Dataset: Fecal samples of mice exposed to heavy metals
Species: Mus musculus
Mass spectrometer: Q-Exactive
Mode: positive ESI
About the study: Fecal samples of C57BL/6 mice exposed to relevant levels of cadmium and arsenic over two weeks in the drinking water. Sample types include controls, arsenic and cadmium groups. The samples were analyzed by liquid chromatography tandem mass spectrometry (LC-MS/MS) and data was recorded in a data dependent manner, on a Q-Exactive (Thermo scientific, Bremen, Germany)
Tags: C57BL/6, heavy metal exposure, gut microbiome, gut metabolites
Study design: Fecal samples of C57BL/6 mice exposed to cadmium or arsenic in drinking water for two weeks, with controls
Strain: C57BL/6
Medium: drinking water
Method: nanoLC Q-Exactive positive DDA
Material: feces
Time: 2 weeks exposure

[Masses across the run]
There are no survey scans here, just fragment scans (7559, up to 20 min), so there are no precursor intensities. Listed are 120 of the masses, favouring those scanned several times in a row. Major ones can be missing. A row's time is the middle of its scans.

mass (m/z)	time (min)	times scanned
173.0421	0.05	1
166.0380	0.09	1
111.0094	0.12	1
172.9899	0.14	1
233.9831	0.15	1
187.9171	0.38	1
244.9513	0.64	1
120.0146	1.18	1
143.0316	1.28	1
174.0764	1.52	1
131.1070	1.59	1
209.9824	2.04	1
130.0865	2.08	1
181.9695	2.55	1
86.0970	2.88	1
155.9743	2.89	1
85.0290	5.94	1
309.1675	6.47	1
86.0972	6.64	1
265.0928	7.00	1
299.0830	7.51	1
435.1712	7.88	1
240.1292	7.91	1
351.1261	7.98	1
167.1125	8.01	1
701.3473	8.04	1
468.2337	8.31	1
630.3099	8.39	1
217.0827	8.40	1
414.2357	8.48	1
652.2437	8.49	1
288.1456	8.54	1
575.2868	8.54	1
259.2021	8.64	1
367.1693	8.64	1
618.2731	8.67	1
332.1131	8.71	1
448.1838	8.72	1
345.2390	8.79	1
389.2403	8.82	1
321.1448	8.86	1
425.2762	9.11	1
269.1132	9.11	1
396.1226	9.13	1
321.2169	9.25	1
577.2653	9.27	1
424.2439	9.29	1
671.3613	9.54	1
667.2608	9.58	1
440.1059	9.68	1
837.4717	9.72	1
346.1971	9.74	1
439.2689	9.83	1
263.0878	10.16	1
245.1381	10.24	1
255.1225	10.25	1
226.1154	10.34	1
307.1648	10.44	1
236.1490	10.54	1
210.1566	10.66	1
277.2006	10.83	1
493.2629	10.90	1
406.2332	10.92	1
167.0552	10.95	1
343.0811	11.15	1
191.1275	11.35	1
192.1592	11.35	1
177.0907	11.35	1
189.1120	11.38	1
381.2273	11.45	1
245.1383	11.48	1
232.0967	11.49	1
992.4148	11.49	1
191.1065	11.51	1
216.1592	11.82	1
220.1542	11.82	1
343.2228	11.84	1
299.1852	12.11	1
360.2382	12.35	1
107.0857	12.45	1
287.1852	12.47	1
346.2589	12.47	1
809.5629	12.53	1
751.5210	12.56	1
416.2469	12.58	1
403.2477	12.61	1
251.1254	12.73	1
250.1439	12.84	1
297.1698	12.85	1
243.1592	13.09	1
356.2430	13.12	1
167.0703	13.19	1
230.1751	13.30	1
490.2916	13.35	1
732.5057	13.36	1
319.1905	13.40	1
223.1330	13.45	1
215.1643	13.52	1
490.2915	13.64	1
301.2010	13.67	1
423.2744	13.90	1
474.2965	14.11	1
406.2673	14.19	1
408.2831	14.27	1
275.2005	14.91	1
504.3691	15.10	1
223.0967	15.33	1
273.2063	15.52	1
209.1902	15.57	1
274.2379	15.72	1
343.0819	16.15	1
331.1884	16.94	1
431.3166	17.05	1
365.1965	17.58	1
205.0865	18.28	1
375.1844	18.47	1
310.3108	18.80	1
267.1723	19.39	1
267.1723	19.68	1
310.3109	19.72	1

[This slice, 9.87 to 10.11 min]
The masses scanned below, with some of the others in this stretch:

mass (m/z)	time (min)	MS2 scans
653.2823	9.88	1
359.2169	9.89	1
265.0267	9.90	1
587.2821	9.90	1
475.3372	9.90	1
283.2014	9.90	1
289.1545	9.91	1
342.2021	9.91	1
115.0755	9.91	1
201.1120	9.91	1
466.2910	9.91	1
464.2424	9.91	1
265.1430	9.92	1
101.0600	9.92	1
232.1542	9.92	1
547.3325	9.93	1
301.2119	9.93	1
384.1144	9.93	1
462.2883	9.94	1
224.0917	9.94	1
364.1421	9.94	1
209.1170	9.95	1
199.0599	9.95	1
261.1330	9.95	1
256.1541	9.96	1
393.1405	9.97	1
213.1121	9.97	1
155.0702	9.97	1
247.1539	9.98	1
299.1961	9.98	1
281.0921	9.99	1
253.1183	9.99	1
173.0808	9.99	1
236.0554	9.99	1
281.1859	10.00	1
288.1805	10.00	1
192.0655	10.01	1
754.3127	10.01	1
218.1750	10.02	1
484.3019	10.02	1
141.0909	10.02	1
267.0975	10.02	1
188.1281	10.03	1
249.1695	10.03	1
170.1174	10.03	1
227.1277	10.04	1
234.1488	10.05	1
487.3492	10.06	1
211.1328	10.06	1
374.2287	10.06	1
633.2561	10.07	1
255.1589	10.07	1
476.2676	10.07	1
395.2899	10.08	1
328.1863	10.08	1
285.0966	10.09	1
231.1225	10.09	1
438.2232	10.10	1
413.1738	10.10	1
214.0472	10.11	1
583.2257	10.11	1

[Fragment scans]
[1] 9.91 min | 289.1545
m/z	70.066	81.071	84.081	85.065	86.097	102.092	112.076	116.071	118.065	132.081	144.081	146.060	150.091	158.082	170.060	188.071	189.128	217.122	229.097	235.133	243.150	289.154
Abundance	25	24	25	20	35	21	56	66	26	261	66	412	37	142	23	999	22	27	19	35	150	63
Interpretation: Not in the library, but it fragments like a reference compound (CC(O)CNC(Cc1c[nH]c2ccccc12)C(=O)O) offset by +26.0157 = +C2H2. That gives C16H20N2O3 ([M+H]+). Reads as C2H2 more (two carbons and a double bond). The formula is firmer than the structure.
Peak formulas, by exact mass: m/z 112.076 C6H10NO+; m/z 118.065 C8H8N+; m/z 132.081 C9H10N+; m/z 144.081 C10H10N+; m/z 146.060 C9H8NO+; m/z 158.082 C7H12NO3+; m/z 170.060 C11H8NO+; m/z 188.071 C11H10NO2+; m/z 243.150 C15H19N2O+ (CH2O2 lost); m/z 289.154 C16H21N2O3+ (precursor)

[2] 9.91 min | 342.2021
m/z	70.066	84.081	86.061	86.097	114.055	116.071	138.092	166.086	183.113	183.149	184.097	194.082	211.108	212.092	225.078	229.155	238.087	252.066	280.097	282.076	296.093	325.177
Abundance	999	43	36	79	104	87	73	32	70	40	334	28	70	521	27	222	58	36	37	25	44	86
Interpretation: Likely formula C16H27N3O5 ([M+H]+, ion C16H28N3O5+). Confidence 0.98.
Peak formulas, by exact mass: m/z 70.066 C4H8N+; m/z 84.081 C5H10N+; m/z 86.097 C5H12N+; m/z 114.055 C5H8NO2+; m/z 116.071 C5H10NO2+; m/z 138.092 C8H12NO+; m/z 183.113 C9H15N2O2+; m/z 183.149 C10H19N2O+; m/z 184.097 C9H14NO3+; m/z 211.108 C10H15N2O3+; m/z 212.092 C10H14NO4+; m/z 229.155 C11H21N2O3+; m/z 325.177 C16H25N2O5+ (NH3 lost)

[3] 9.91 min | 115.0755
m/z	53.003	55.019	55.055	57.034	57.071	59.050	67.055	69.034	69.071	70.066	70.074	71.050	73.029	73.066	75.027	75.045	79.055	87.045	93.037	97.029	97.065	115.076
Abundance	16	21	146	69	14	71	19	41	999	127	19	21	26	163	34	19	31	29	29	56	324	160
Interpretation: Mass differences fit H2O to 97.065, C2H2O to 73.066, CH2O2 to 69.071, C2H4O2 to 55.055. Small ions: 97.065 C6H9O+, 73.066 C4H9O+, 70.066 C4H8N+, 69.071 C5H9+, 59.050 C3H7O+, 57.034 C3H5O+, 55.055 C4H7+.

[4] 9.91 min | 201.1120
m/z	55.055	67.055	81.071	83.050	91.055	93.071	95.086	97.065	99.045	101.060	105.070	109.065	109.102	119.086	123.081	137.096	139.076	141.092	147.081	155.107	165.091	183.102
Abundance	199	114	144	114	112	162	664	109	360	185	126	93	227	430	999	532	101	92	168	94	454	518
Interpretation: The ion is C10H17O4+. Confidence 0.98.
Peak formulas, by exact mass: m/z 55.055 C4H7+; m/z 67.055 C5H7+; m/z 81.071 C6H9+; m/z 83.050 C5H7O+; m/z 91.055 C7H7+; m/z 93.071 C7H9+; m/z 95.086 C7H11+; m/z 97.065 C6H9O+; m/z 99.045 C5H7O2+; m/z 101.060 C5H9O2+; m/z 105.070 C8H9+; m/z 109.065 C7H9O+ (C3H8O3 lost); m/z 109.102 C8H13+ (C2H4O4 lost); m/z 119.086 C9H11+; m/z 123.081 C8H11O+ (C2H6O3 lost); m/z 137.096 C9H13O+ (CH2O2 + H2O lost); m/z 139.076 C8H11O2+ (C2H6O2 lost); m/z 141.092 C8H13O2+ (C2H4O2 lost); m/z 147.081 C10H11O+ (3 H2O lost); m/z 155.107 C9H15O2+ (CH2O2 lost); m/z 165.091 C10H13O2+ (2 H2O lost); m/z 183.102 C10H15O3+ (H2O lost)

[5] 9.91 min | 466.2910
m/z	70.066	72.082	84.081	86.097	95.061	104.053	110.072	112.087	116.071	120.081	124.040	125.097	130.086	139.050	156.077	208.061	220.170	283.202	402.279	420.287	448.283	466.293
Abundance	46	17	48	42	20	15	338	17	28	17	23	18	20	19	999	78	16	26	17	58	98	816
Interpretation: Likely formula C24H39N3O6 ([M+H]+, ion C24H40N3O6+). Confidence 0.76.
Peak formulas, by exact mass: m/z 70.066 C4H8N+; m/z 84.081 C5H10N+; m/z 86.097 C5H12N+; m/z 110.072 C5H8N3+; m/z 156.077 C6H10N3O2+; m/z 208.061 C10H10NO4+; m/z 420.287 C23H38N3O4+ (CH2O2 lost); m/z 448.283 C24H38N3O5+ (H2O lost); m/z 466.293 C24H40N3O6+ (precursor)

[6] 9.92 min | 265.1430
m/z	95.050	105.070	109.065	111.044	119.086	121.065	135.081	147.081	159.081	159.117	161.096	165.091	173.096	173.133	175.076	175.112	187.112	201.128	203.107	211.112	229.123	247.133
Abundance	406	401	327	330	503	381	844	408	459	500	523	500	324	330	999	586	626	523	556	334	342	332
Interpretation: The ion is C15H21O4+. Confidence 1.00.
Peak formulas, by exact mass: m/z 95.050 C6H7O+; m/z 105.070 C8H9+; m/z 109.065 C7H9O+; m/z 111.044 C6H7O2+; m/z 119.086 C9H11+; m/z 121.065 C8H9O+; m/z 135.081 C9H11O+; m/z 147.081 C10H11O+; m/z 159.081 C11H11O+; m/z 159.117 C12H15+; m/z 161.096 C11H13O+; m/z 165.091 C10H13O2+; m/z 173.096 C12H13O+ (C3H8O3 lost); m/z 173.133 C13H17+ (C2H4O4 lost); m/z 175.076 C11H11O2+ (C4H10O2 lost); m/z 175.112 C12H15O+ (C3H6O3 lost); m/z 187.112 C13H15O+ (C2H6O3 lost); m/z 201.128 C14H17O+ (CH2O2 + H2O lost); m/z 203.107 C13H15O2+ (C2H6O2 lost); m/z 211.112 C15H15O+ (3 H2O lost); m/z 229.123 C15H17O2+ (2 H2O lost); m/z 247.133 C15H19O3+ (H2O lost)

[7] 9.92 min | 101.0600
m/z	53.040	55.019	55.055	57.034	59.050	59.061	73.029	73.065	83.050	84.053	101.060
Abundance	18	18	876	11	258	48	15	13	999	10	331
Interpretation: The ion is C5H9O2+. Confidence 1.00. Likely class: Lactones.
Peak formulas, by exact mass: m/z 55.055 C4H7+ (CH2O2 lost); m/z 59.050 C3H7O+ (C2H2O lost); m/z 83.050 C5H7O+ (H2O lost); m/z 101.060 C5H9O2+ (precursor)

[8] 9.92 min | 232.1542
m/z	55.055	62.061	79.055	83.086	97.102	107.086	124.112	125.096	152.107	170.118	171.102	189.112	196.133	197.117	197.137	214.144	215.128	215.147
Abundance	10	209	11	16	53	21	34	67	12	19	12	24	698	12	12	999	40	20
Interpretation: The ion is C11H22NO4+. Confidence 1.00. Likely class: Hydroxy acids and derivatives.
Peak formulas, by exact mass: m/z 62.061 C2H8NO+; m/z 97.102 C7H13+; m/z 125.096 C8H13O+; m/z 196.133 C11H18NO2+ (2 H2O lost); m/z 214.144 C11H20NO3+ (H2O lost); m/z 215.128 C11H19O4+ (NH3 lost)

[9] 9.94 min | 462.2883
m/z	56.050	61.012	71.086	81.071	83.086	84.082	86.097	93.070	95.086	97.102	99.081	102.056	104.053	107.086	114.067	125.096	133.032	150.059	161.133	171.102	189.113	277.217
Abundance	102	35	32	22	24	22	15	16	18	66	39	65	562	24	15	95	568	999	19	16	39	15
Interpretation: Best ion formula, uncertain: C23H44NO6S+. Confidence 0.72.
Peak formulas, by exact mass: m/z 56.050 C3H6N+; m/z 97.102 C7H13+; m/z 102.056 C4H8NO2+; m/z 104.053 C4H10NS+; m/z 125.096 C8H13O+; m/z 133.032 C5H9O2S+; m/z 150.059 C5H12NO2S+

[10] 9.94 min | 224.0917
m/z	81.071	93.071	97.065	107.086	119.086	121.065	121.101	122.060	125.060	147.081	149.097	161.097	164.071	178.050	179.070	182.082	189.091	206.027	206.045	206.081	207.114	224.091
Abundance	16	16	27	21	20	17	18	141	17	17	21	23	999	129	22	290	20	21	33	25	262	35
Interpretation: Likely formula C11H13NO4 ([M+H]+, ion C11H14NO4+). Confidence 0.93. Likely class: Phenylpropanoic acids.
Peak formulas, by exact mass: m/z 122.060 C7H8NO+; m/z 164.071 C9H10NO2+ (C2H4O2 lost); m/z 178.050 C9H8NO3+ (C2H6O lost); m/z 182.082 C9H12NO3+ (C2H2O lost); m/z 224.091 C11H14NO4+ (precursor)
Structure candidates for C11H13NO4 [M+H]+, most likely first: 3-(3-acetamido-4-hydroxyphenyl)propanoic acid, CC(=O)Nc1cc(CCC(=O)O)ccc1O: 0.25; something else: 0.75

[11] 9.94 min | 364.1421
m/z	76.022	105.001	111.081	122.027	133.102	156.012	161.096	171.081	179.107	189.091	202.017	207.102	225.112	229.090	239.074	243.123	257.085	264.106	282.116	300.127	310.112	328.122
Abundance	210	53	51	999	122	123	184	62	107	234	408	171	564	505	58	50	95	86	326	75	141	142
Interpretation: Likely formula C15H25NO7S ([M+H]+, ion C15H26NO7S+). Confidence 0.97.
Peak formulas, by exact mass: m/z 76.022 C2H6NS+; m/z 105.001 C3H5O2S+; m/z 111.081 C7H11O+; m/z 122.027 C3H8NO2S+; m/z 133.102 C10H13+; m/z 156.012 C6H6NO2S+; m/z 161.096 C11H13O+; m/z 171.081 C12H11O+; m/z 179.107 C11H15O2+; m/z 189.091 C12H13O2+; m/z 202.017 C7H8NO4S+; m/z 207.102 C12H15O3+; m/z 225.112 C12H17O4+; m/z 229.090 C11H17O3S+; m/z 239.074 C12H15O3S+; m/z 243.123 C12H19O5+; m/z 257.085 C12H17O4S+; m/z 264.106 C14H18NO2S+; m/z 282.116 C14H20NO3S+; m/z 300.127 C14H22NO4S+ (CH2O2 + H2O lost); m/z 310.112 C15H20NO4S+ (3 H2O lost); m/z 328.122 C15H22NO5S+ (2 H2O lost)

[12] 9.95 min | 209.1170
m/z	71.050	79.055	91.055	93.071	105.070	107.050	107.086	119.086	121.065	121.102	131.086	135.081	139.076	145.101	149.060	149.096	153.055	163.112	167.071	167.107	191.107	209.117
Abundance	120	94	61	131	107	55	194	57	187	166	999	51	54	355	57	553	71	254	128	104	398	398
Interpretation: The ion is C12H17O3+. Confidence 1.00.
Peak formulas, by exact mass: m/z 71.050 C4H7O+; m/z 79.055 C6H7+; m/z 91.055 C7H7+; m/z 93.071 C7H9+; m/z 105.070 C8H9+; m/z 107.050 C7H7O+; m/z 107.086 C8H11+; m/z 119.086 C9H11+ (C3H6O3 lost); m/z 121.065 C8H9O+ (C4H8O2 lost); m/z 121.102 C9H13+ (C3H4O3 lost); m/z 131.086 C10H11+ (C2H6O3 lost); m/z 135.081 C9H11O+ (C3H6O2 lost); m/z 139.076 C8H11O2+ (C4H6O lost); m/z 145.101 C11H13+ (CH2O2 + H2O lost); m/z 149.060 C9H9O2+ (C3H8O lost); m/z 149.096 C10H13O+ (C2H4O2 lost); m/z 153.055 C8H9O3+ (C4H8 lost); m/z 163.112 C11H15O+ (CH2O2 lost); m/z 167.071 C9H11O3+ (C3H6 lost); m/z 167.107 C10H15O2+ (C2H2O lost); m/z 191.107 C12H15O2+ (H2O lost); m/z 209.117 C12H17O3+ (precursor)

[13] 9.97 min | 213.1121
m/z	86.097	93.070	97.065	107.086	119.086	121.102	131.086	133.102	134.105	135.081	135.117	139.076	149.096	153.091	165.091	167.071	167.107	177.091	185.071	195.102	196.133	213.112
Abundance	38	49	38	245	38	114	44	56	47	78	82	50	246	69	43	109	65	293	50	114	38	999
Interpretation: Precursor ion composition C11H17O4+; no structure assigned.
Peak formulas, by exact mass: m/z 93.070 C7H9+; m/z 97.065 C6H9O+; m/z 107.086 C8H11+; m/z 119.086 C9H11+ (C2H6O4 lost); m/z 121.102 C9H13+ (C2H4O4 lost); m/z 131.086 C10H11+; m/z 133.102 C10H13+ (CH4O4 lost); m/z 135.081 C9H11O+ (C2H6O3 lost); m/z 135.117 C10H15+ (CH2O4 lost); m/z 139.076 C8H11O2+ (C3H6O2 lost); m/z 149.096 C10H13O+ (CH2O2 + H2O lost); m/z 153.091 C9H13O2+ (C2H4O2 lost); m/z 165.091 C10H13O2+ (CH4O2 lost); m/z 167.071 C9H11O3+ (C2H6O lost); m/z 167.107 C10H15O2+ (CH2O2 lost); m/z 177.091 C11H13O2+ (2 H2O lost); m/z 195.102 C11H15O3+ (H2O lost); m/z 213.112 C11H17O4+ (precursor)

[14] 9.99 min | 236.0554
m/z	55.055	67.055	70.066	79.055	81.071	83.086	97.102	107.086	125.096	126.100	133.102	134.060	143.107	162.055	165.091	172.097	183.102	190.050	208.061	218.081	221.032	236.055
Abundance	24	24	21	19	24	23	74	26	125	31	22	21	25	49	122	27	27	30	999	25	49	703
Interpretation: Likely formula C11H9NO5 ([M+H]+, ion C11H10NO5+). Confidence 0.97.
Peak formulas, by exact mass: m/z 162.055 C9H8NO2+ (C2H2O3 lost); m/z 208.061 C10H10NO4+ (CO lost); m/z 236.055 C11H10NO5+ (precursor)

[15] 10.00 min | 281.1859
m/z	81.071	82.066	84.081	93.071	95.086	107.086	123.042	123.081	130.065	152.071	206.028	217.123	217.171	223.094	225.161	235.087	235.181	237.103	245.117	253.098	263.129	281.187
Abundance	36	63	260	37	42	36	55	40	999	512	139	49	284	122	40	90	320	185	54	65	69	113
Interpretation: Likely formula C15H24N2O3 ([M+H]+, ion C15H25N2O3+). Confidence 0.79.
Peak formulas, by exact mass: m/z 82.066 C5H8N+; m/z 84.081 C5H10N+; m/z 95.086 C7H11+; m/z 123.081 C8H11O+; m/z 130.065 C9H8N+; m/z 152.071 C8H10NO2+; m/z 217.123 C14H17O2+; m/z 217.171 C14H21N2+ (CH2O2 + H2O lost); m/z 235.181 C14H23N2O+ (CH2O2 lost); m/z 281.187 C15H25N2O3+ (precursor)

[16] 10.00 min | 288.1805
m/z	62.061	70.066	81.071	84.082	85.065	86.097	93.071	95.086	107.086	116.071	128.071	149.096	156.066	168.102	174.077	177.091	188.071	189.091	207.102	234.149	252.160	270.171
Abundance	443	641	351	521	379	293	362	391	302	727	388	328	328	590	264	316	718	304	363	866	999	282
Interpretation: Likely formula C14H25NO5 ([M+H]+, ion C14H26NO5+). Confidence 0.82.
Peak formulas, by exact mass: m/z 62.061 C2H8NO+; m/z 70.066 C4H8N+; m/z 81.071 C6H9+; m/z 84.082 C5H10N+; m/z 85.065 C5H9O+; m/z 86.097 C5H12N+; m/z 93.071 C7H9+; m/z 95.086 C7H11+; m/z 107.086 C8H11+; m/z 116.071 C5H10NO2+; m/z 128.071 C6H10NO2+; m/z 149.096 C10H13O+; m/z 156.066 C7H10NO3+; m/z 168.102 C9H14NO2+; m/z 174.077 C7H12NO4+; m/z 177.091 C11H13O2+; m/z 189.091 C12H13O2+; m/z 207.102 C12H15O3+; m/z 234.149 C14H20NO2+ (3 H2O lost); m/z 252.160 C14H22NO3+ (2 H2O lost); m/z 270.171 C14H24NO4+ (H2O lost)

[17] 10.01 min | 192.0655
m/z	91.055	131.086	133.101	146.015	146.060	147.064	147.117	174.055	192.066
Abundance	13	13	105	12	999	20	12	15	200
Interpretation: Likely formula C10H9NO3 ([M+H]+, ion C10H10NO3+). Confidence 0.99.
Peak formulas, by exact mass: m/z 146.060 C9H8NO+ (CH2O2 lost); m/z 192.066 C10H10NO3+ (precursor)
Structure candidates for C10H9NO3 [M+H]+, most likely first: 5-hydroxyindole-3-acetic acid, O=C(O)Cc1c[nH]c2ccc(O)cc12: 0.43; (2-oxo-2,3-dihydro-1H-indol-3-yl)acetic acid, O=C(O)CC1C(O)=Nc2ccccc21: 0.12; something else: 0.45

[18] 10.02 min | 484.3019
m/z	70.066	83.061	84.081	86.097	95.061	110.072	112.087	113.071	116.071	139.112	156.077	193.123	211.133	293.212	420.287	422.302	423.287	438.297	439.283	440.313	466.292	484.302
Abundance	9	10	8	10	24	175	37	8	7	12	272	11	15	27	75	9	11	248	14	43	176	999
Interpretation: Best ion formula, uncertain: C24H42N3O7+. This ion alone may not settle the call. Confidence 0.55.
Peak formulas, by exact mass: m/z 95.061 C5H7N2+; m/z 110.072 C5H8N3+; m/z 112.087 C5H10N3+; m/z 139.112 C9H15O+; m/z 156.077 C6H10N3O2+; m/z 211.133 C12H19O3+; m/z 293.212 C18H29O3+; m/z 420.287 C23H38N3O4+ (CH2O2 + H2O lost); m/z 438.297 C23H40N3O5+ (CH2O2 lost); m/z 439.283 C23H39N2O6+ (CH3NO lost); m/z 440.313 C23H42N3O5+ (CO2 lost); m/z 466.292 C24H40N3O6+ (H2O lost); m/z 484.302 C24H42N3O7+ (precursor)

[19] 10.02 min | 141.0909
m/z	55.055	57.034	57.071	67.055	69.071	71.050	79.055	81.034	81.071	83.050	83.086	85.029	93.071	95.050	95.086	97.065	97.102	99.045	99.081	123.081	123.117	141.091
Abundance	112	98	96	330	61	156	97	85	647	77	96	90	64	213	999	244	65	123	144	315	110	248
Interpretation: Likely formula C8H12O2 ([M+H]+, ion C8H13O2+). Confidence 0.82.
Peak formulas, by exact mass: m/z 55.055 C4H7+ (C4H6O2 lost); m/z 57.034 C3H5O+ (C5H8O lost); m/z 57.071 C4H9+ (C4H4O2 lost); m/z 67.055 C5H7+ (C3H6O2 lost); m/z 69.071 C5H9+ (C3H4O2 lost); m/z 71.050 C4H7O+ (C4H6O lost); m/z 79.055 C6H7+ (C2H6O2 lost); m/z 81.034 C5H5O+ (C3H8O lost); m/z 81.071 C6H9+ (C2H4O2 lost); m/z 83.050 C5H7O+ (C3H6O lost); m/z 83.086 C6H11+ (C2H2O2 lost); m/z 85.029 C4H5O2+ (C4H8 lost); m/z 93.071 C7H9+ (CH4O2 lost); m/z 95.050 C6H7O+ (C2H6O lost); m/z 95.086 C7H11+ (CH2O2 lost); m/z 97.065 C6H9O+ (C2H4O lost); m/z 97.102 C7H13+ (CO2 lost); m/z 99.045 C5H7O2+ (C3H6 lost); m/z 99.081 C6H11O+ (C2H2O lost); m/z 123.081 C8H11O+ (H2O lost); m/z 141.091 C8H13O2+ (precursor)

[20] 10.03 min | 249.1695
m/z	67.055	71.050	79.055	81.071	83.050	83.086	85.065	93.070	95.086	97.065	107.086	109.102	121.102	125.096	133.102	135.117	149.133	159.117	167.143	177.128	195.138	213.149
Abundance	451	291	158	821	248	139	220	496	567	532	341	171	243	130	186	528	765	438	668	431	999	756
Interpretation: Likely formula C12H24O5 ([M+H]+, ion C12H25O5+). Confidence 0.99.
Peak formulas, by exact mass: m/z 67.055 C5H7+; m/z 71.050 C4H7O+; m/z 79.055 C6H7+; m/z 81.071 C6H9+; m/z 83.050 C5H7O+; m/z 83.086 C6H11+; m/z 85.065 C5H9O+; m/z 93.070 C7H9+; m/z 95.086 C7H11+; m/z 97.065 C6H9O+; m/z 107.086 C8H11+; m/z 109.102 C8H13+; m/z 121.102 C9H13+; m/z 125.096 C8H13O+; m/z 133.102 C10H13+; m/z 135.117 C10H15+; m/z 149.133 C11H17+; m/z 159.117 C12H15+; m/z 167.143 C11H19O+; m/z 177.128 C12H17O+; m/z 195.138 C12H19O2+ (3 H2O lost); m/z 213.149 C12H21O3+ (2 H2O lost)
Structure candidates for C12H24O5 [M+H]+, most likely first: O=C(O)CCCCCCCCC(O)C(O)CO (in silico): 0.09; O=C(O)CCCCCCCC(O)C(O)CCO (in silico): 0.03; something else: 0.88

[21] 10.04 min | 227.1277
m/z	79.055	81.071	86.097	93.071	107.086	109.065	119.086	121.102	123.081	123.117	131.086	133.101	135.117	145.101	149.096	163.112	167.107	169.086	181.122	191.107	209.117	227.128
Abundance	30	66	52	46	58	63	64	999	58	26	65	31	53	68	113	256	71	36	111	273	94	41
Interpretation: The ion is C12H19O4+. Confidence 1.00.
Peak formulas, by exact mass: m/z 81.071 C6H9+; m/z 93.071 C7H9+; m/z 107.086 C8H11+; m/z 109.065 C7H9O+; m/z 119.086 C9H11+; m/z 121.102 C9H13+; m/z 123.081 C8H11O+; m/z 131.086 C10H11+; m/z 135.117 C10H15+ (C2H4O4 lost); m/z 145.101 C11H13+; m/z 149.096 C10H13O+ (C2H6O3 lost); m/z 163.112 C11H15O+ (CH2O2 + H2O lost); m/z 167.107 C10H15O2+ (C2H4O2 lost); m/z 181.122 C11H17O2+ (CH2O2 lost); m/z 191.107 C12H15O2+ (2 H2O lost); m/z 209.117 C12H17O3+ (H2O lost); m/z 227.128 C12H19O4+ (precursor)

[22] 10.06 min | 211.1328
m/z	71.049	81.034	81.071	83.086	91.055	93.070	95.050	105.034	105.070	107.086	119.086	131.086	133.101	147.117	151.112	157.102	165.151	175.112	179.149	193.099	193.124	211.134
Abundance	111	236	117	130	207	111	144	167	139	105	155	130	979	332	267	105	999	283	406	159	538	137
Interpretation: Likely formula C12H18O3 ([M+H]+, ion C12H19O3+). Confidence 0.72.
Peak formulas, by exact mass: m/z 71.049 C4H7O+; m/z 81.034 C5H5O+; m/z 81.071 C6H9+; m/z 83.086 C6H11+; m/z 91.055 C7H7+; m/z 93.070 C7H9+; m/z 95.050 C6H7O+; m/z 105.034 C7H5O+; m/z 105.070 C8H9+; m/z 107.086 C8H11+; m/z 119.086 C9H11+ (C3H8O3 lost); m/z 131.086 C10H11+; m/z 133.101 C10H13+ (C2H6O3 lost); m/z 147.117 C11H15+ (CH2O2 + H2O lost); m/z 151.112 C10H15O+ (C2H4O2 lost); m/z 157.102 C12H13+ (3 H2O lost); m/z 175.112 C12H15O+ (2 H2O lost); m/z 193.124 C12H17O2+ (H2O lost); m/z 211.134 C12H19O3+ (precursor)
Structure candidates for C12H18O3 [M+H]+, most likely first: Jasmonic acid, CCC=CCC1C(=O)CCC1CC(=O)O: 0.21; something else: 0.79

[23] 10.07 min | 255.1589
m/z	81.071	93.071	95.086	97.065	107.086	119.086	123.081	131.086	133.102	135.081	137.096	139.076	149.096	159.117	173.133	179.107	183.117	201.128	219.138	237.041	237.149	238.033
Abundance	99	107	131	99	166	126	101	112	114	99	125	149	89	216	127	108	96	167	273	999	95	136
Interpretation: Likely formula C14H22O4 ([M+H]+, ion C14H23O4+). Confidence 0.95.
Peak formulas, by exact mass: m/z 81.071 C6H9+; m/z 93.071 C7H9+; m/z 95.086 C7H11+; m/z 97.065 C6H9O+; m/z 107.086 C8H11+; m/z 119.086 C9H11+; m/z 123.081 C8H11O+; m/z 131.086 C10H11+; m/z 133.102 C10H13+; m/z 135.081 C9H11O+; m/z 137.096 C9H13O+; m/z 139.076 C8H11O2+; m/z 149.096 C10H13O+; m/z 159.117 C12H15+; m/z 173.133 C13H17+; m/z 179.107 C11H15O2+ (C3H8O2 lost); m/z 183.117 C14H15+; m/z 201.128 C14H17O+ (3 H2O lost); m/z 219.138 C14H19O2+ (2 H2O lost); m/z 237.149 C14H21O3+ (H2O lost)

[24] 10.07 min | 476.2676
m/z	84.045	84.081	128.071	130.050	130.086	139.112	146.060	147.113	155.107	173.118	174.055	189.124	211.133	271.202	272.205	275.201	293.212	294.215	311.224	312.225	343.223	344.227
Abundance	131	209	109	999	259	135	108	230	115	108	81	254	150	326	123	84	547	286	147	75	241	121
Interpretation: Mass differences fit C5H8O4 to 344.227. Small ions: 147.113 C6H15N2O2+, 130.050 C5H8NO3+, 84.081 C5H10N+, 84.045 C4H6NO+.

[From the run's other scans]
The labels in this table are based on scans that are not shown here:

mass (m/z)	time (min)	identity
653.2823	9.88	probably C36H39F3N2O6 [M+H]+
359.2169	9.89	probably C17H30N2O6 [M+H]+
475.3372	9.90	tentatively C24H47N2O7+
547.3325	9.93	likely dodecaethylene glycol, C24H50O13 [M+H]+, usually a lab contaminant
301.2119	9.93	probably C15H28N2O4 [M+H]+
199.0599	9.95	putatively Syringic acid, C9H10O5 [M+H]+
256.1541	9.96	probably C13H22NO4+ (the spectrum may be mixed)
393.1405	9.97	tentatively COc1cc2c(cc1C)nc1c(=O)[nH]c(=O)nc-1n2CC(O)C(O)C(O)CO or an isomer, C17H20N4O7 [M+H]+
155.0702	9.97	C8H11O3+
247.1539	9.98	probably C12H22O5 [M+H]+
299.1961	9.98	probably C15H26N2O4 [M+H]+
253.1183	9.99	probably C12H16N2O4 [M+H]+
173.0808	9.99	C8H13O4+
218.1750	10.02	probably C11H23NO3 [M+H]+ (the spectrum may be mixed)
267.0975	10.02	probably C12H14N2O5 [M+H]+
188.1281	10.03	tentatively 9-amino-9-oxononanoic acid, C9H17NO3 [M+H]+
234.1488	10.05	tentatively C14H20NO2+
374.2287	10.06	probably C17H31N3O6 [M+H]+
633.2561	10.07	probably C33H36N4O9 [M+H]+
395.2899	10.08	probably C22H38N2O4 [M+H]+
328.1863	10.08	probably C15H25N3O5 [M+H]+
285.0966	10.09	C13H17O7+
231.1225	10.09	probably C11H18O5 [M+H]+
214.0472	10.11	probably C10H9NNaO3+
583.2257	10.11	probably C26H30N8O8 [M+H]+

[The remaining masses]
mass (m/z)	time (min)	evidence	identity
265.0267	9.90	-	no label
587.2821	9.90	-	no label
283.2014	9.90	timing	probably [M+H-H2O]+ of the molecule that gives 301.2119 (C15H28N2O4)
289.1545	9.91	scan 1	probably C16H20N2O3 [M+H]+
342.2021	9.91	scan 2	probably C16H27N3O5 [M+H]+
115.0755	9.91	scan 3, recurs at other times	no label (perhaps background, or a peak's tail)
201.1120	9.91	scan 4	C10H17O4+
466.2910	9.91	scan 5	probably C24H39N3O6 [M+H]+
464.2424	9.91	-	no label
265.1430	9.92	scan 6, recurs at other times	C15H21O4+ (perhaps background, or a peak's tail)
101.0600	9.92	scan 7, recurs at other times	C5H9O2+ (perhaps background, or a peak's tail)
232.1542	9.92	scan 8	C11H22NO4+
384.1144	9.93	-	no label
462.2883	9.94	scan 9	tentatively C23H44NO6S+
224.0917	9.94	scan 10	probably C11H13NO4 [M+H]+
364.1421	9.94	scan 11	probably C15H25NO7S [M+H]+
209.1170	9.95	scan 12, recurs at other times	C12H17O3+ (perhaps background, or a peak's tail)
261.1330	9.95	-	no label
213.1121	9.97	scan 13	C11H17O4+
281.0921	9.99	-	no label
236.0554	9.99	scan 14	probably C11H9NO5 [M+H]+
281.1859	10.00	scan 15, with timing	probably [M+H-H2O]+ of the molecule that gives 299.1961 (C15H26N2O4)
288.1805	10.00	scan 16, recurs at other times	probably C14H25NO5 [M+H]+ (perhaps background, or a peak's tail)
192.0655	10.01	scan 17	probably C10H9NO3 [M+H]+
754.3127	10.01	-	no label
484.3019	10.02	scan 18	tentatively C24H42N3O7+
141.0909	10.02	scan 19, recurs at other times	probably C8H12O2 [M+H]+ (perhaps background, or a peak's tail)
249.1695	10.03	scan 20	probably C12H24O5 [M+H]+
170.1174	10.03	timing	probably [M+H-H2O]+ of the molecule that gives 188.1281 (tentatively 9-amino-9-oxononanoic acid)
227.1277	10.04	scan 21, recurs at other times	C12H19O4+ (perhaps background, or a peak's tail)
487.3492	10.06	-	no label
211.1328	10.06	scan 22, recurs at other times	probably C12H18O3 [M+H]+ (perhaps background, or a peak's tail)
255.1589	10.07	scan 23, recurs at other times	probably C14H22O4 [M+H]+ (perhaps background, or a peak's tail)
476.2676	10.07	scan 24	no label
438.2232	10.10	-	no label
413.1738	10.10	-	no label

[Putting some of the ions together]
- At 9.93 min, 2 masses probably come from one molecule, C15H28N2O4: 301.2119 [M+H]+ and 283.2014 [M+H-H2O]+.
- At 9.98 min, 2 masses probably come from one molecule, C15H26N2O4: 299.1961 [M+H]+ and 281.1859 [M+H-H2O]+.
- At 10.03 min, 2 masses probably come from one molecule, tentatively 9-amino-9-oxononanoic acid (C9H17NO3): 188.1281 [M+H]+ and 170.1174 [M+H-H2O]+.